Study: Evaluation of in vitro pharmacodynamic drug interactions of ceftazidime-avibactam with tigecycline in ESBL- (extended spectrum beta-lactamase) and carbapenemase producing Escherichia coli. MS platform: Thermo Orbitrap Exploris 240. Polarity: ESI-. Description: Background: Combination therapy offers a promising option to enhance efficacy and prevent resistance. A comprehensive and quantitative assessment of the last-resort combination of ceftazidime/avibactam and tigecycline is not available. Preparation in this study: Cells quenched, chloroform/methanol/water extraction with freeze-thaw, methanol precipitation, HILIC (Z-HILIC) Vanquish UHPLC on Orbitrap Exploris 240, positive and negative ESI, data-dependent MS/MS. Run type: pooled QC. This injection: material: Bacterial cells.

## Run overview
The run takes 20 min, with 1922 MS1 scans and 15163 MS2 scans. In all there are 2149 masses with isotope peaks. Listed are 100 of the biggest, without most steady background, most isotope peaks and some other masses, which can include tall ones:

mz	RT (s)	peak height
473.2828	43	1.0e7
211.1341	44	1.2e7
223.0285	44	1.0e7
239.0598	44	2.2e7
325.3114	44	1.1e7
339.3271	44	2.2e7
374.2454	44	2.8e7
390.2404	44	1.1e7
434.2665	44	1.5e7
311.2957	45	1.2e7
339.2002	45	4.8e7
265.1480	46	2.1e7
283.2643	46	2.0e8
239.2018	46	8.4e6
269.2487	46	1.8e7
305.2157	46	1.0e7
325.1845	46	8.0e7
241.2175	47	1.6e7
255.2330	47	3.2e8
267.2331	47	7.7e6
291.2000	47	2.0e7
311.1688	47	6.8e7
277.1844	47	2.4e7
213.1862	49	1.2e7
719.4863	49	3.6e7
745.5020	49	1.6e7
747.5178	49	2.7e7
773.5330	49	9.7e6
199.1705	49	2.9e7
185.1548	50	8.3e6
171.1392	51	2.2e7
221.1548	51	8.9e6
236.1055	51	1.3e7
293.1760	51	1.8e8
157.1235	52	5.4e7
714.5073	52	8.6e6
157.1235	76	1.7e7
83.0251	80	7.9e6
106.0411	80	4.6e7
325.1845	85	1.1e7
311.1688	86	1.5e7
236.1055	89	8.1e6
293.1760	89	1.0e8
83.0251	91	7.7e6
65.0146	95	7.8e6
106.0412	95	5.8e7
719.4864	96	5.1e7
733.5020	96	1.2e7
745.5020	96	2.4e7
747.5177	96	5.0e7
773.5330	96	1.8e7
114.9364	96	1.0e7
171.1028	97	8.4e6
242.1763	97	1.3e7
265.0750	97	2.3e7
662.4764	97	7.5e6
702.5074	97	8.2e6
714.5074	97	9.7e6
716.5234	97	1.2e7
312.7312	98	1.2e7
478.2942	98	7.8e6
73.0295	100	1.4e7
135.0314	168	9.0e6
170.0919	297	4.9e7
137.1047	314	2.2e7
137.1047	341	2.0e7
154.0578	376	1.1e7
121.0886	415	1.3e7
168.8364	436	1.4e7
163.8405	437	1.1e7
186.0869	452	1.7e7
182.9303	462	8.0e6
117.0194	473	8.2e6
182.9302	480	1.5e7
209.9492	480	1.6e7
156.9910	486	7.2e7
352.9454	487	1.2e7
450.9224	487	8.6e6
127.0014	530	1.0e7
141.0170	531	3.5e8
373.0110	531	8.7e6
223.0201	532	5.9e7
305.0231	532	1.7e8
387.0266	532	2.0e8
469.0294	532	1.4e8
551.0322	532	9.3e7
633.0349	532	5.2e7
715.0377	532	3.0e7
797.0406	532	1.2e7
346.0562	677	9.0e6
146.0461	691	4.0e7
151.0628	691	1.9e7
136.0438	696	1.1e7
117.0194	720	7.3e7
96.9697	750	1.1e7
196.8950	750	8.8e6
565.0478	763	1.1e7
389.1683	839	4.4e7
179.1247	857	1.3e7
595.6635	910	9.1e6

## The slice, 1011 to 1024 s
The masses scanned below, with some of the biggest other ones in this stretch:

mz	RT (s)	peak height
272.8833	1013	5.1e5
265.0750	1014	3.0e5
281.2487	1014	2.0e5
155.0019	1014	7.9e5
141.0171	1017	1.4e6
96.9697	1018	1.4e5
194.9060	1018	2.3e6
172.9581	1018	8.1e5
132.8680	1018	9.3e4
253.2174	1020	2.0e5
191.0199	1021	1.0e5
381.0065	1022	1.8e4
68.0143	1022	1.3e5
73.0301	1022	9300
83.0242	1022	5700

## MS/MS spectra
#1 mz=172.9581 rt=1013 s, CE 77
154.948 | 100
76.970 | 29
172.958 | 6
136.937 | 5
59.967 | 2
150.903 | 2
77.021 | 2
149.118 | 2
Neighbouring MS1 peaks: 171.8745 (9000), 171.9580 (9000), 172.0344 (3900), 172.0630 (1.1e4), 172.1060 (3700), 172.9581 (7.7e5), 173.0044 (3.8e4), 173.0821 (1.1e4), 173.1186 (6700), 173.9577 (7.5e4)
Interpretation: Best ion formula, uncertain: C2H5O5S2-. Another ion of the same compound would help confirm this. (p = 0.60).
Assigned peaks: 76.970: CHO2S- loss of CH4O3S | 136.937: C2HO3S2- loss of 2 H2O | 154.948: C2H3O4S2- loss of H2O | 172.958: precursor

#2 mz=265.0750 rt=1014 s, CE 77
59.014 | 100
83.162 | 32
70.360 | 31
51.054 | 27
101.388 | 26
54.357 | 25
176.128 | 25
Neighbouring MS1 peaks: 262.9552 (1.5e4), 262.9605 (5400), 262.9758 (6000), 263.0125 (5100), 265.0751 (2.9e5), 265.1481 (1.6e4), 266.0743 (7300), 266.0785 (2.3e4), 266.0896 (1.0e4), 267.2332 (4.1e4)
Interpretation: Best ion formula, uncertain: C10H17O6S-. This scan alone may not settle the call. Much of the strong signal is not assigned to this ion.

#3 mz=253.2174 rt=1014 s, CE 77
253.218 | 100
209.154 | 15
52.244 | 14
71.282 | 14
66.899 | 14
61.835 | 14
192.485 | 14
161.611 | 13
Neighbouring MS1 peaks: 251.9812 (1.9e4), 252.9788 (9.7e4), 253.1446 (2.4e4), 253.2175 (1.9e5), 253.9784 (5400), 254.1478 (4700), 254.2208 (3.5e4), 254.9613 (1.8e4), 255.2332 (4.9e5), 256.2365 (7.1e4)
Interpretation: Composition C16H29O2-; not identified further. This scan alone may not settle the call.

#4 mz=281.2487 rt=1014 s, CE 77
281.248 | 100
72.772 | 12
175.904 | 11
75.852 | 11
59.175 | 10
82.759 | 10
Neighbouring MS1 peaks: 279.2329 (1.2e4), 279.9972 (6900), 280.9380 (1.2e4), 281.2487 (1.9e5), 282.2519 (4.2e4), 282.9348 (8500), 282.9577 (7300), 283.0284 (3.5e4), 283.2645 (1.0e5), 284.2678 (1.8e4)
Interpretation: Composition C18H33O2-; not identified further. This scan alone may not settle the call.

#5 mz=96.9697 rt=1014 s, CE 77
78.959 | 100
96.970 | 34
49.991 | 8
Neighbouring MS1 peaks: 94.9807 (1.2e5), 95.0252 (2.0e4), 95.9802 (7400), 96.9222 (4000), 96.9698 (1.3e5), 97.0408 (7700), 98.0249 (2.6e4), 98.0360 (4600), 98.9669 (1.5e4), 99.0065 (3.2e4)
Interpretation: Best ion formula, uncertain: CH2ClO3-. This scan alone may not settle the call. (p = 0.87).
Chance of each structure for CH3ClO3 [M-H]-: chloromethanetriol, OC(O)(O)Cl (0.23) | other (0.77)
Assigned peaks: 78.959: CClO2- loss of H2O | 96.970: precursor

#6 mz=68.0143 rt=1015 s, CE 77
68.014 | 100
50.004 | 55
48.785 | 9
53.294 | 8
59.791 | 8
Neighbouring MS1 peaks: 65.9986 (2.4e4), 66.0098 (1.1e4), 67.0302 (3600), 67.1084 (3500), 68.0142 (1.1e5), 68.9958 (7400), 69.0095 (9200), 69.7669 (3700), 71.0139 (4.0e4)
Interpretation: Likely formula C3H3NO ([M-H]-, ion C3H2NO-). This scan alone may not settle the call. (p = 0.83).
Assigned peaks: 50.004: C3N- loss of H2O | 68.014: precursor

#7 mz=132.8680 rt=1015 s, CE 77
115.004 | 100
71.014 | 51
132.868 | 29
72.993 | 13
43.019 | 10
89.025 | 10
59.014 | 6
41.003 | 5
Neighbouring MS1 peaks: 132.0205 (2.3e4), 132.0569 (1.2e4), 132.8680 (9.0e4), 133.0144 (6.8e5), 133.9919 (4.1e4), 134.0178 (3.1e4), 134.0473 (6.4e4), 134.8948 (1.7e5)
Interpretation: No confident formula. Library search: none. The spectrum may be mixed.

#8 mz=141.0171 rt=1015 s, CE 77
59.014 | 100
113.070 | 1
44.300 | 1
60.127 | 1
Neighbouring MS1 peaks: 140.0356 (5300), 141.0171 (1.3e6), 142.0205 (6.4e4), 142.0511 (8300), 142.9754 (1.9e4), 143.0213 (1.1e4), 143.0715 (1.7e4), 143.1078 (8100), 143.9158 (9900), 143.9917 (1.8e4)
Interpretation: Best ion formula, uncertain: C4H6NaO4-. Another ion of the same compound would help confirm this. (p = 0.88).
Assigned peaks: 59.014: C2H3O2- loss of C2H3NaO2

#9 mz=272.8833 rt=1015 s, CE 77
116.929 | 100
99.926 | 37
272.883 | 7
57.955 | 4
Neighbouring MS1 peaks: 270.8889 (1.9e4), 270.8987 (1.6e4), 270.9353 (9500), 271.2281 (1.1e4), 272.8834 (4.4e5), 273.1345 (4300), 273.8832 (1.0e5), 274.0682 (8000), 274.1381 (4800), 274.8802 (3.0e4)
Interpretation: Reads as inorganic or metal-containing ion. This scan alone may not settle the call. (p = 0.78)

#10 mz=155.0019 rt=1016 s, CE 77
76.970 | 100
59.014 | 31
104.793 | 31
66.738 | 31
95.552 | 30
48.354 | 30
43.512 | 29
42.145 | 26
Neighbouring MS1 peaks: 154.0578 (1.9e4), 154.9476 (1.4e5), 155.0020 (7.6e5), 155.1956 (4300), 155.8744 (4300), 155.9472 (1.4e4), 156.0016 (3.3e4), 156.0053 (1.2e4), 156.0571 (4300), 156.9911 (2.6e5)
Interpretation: Best ion formula, uncertain: C3H7O5S-.

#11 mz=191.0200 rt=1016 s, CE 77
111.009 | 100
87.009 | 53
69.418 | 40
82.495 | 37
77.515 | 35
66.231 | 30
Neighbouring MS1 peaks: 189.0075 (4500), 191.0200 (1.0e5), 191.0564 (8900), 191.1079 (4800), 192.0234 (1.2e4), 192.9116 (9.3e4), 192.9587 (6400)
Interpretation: Likely Citric acid, O=C(O)CC(O)(CC(=O)O)C(=O)O or a close isomer (C6H8O7, [M-H]-). This scan alone may not settle the call. (p = 0.74).
Chance of each structure for C6H8O7 [M-H]-: Citric acid, O=C(O)CC(O)(CC(=O)O)C(=O)O (0.43) | 2-(dioxiran-3-ylmethyl)-2-hydroxybutanedioic acid, O=C(O)CC(O)(CC1OO1)C(=O)O (0.10) | Glucaro-1,4-lactone, O=C1OC(C(O)C(=O)O)C(O)C1O (0.03) | other (0.44)
Assigned peaks: 87.009: C3H3O3- | 111.009: C5H3O3- loss of CH4O4

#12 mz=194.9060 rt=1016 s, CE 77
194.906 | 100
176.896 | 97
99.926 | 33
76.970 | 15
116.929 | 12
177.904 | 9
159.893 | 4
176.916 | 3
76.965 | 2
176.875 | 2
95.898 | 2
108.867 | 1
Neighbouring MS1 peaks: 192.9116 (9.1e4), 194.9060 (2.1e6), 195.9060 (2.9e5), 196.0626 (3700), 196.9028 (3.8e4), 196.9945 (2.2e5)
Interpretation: Reads as inorganic or metal-containing ion. (p = 0.80)

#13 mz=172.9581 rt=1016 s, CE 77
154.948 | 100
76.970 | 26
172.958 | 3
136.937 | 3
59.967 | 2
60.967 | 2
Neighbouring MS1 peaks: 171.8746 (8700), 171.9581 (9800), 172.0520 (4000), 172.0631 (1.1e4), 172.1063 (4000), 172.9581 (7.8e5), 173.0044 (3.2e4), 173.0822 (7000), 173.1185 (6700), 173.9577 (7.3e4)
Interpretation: Best ion formula, uncertain: C2H5O5S2-. Another ion of the same compound would help confirm this. (p = 0.84).
Assigned peaks: 76.970: CHO2S- loss of CH4O3S | 154.948: C2H3O4S2- loss of H2O | 172.958: precursor

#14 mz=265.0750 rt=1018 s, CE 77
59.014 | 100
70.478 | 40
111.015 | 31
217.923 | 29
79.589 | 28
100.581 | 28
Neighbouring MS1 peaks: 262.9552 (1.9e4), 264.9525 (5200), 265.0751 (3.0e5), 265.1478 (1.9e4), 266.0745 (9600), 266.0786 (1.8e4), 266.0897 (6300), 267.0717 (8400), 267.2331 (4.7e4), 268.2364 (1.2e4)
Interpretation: Composition C10H17O6S-; not identified further. This scan alone may not settle the call. Much of the strong signal is not assigned to this ion.

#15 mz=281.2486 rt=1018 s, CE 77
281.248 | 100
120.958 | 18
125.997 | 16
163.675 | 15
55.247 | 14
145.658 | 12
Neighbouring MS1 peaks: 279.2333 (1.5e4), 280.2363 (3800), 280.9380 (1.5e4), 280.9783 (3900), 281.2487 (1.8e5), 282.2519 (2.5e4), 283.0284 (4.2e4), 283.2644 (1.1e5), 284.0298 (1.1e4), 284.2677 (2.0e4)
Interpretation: Composition C18H33O2-; not identified further. This scan alone may not settle the call.

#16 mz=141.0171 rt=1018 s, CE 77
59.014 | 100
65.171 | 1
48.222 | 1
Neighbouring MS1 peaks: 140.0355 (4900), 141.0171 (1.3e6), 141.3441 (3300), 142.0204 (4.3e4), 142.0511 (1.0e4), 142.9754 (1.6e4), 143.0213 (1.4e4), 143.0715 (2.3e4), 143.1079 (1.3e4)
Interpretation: Best ion formula, uncertain: C4H6NaO4-. Another ion of the same compound would help confirm this. (p = 0.80).
Assigned peaks: 59.014: C2H3O2- loss of C2H3NaO2

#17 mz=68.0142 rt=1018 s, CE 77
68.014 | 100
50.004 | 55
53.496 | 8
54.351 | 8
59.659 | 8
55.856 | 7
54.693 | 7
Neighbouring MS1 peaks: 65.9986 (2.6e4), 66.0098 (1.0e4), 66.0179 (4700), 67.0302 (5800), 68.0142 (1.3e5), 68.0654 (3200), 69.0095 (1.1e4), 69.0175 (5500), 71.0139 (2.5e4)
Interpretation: Likely formula C3H3NO ([M-H]-, ion C3H2NO-). This scan alone may not settle the call. (p = 0.84).
Assigned peaks: 50.004: C3N- loss of H2O | 68.014: precursor

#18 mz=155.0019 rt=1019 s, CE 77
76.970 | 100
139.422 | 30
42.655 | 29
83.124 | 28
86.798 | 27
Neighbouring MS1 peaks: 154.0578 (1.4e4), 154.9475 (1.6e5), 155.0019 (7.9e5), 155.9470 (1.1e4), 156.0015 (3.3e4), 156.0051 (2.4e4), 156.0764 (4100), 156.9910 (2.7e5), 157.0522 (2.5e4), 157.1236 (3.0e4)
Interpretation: Composition C3H7O5S-; not identified further. This scan alone may not settle the call.

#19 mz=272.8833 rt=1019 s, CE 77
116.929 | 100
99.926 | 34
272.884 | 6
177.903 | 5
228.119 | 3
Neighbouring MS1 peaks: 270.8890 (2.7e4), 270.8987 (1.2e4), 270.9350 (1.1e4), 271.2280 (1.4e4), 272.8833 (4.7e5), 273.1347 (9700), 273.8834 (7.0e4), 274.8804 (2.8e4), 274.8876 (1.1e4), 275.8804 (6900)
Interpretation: Reads as inorganic or metal-containing ion. This scan alone may not settle the call. (p = 0.78)

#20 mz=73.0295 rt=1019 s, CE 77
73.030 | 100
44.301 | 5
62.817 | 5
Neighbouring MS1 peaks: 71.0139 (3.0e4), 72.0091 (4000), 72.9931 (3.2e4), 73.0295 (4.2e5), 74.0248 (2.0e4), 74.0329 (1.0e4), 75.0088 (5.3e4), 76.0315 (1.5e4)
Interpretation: Best ion formula, uncertain: C3H5O2-. This scan alone may not settle the call.

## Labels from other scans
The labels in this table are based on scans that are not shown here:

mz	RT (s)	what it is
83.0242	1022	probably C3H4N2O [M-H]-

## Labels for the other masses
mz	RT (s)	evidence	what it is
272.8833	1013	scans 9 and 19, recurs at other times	probably an inorganic or metal-containing ion (perhaps background, or a peak's tail)
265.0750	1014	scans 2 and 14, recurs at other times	tentatively C10H17O6S- (the spectrum may be mixed) (perhaps background, or a peak's tail)
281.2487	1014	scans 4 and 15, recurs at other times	probably C18H33O2- (perhaps background, or a peak's tail)
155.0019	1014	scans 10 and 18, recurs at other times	tentatively C3H7O5S- (perhaps background, or a peak's tail)
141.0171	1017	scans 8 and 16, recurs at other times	tentatively C4H6NaO4- (perhaps background, or a peak's tail)
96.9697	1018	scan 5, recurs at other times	tentatively CH2ClO3- (perhaps background, or a peak's tail)
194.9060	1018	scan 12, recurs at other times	probably an inorganic or metal-containing ion (perhaps background, or a peak's tail)
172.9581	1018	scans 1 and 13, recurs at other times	tentatively C2H5O5S2- (perhaps background, or a peak's tail)
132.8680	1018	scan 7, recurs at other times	unassigned (perhaps background, or a peak's tail)
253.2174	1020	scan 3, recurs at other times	probably C16H29O2- (perhaps background, or a peak's tail)
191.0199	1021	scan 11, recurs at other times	likely Citric acid or an isomer, C6H8O7 [M-H]- (perhaps background, or a peak's tail)
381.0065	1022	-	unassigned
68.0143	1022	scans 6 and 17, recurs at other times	probably C3H3NO [M-H]- (perhaps background, or a peak's tail)
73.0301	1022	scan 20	tentatively C3H5O2-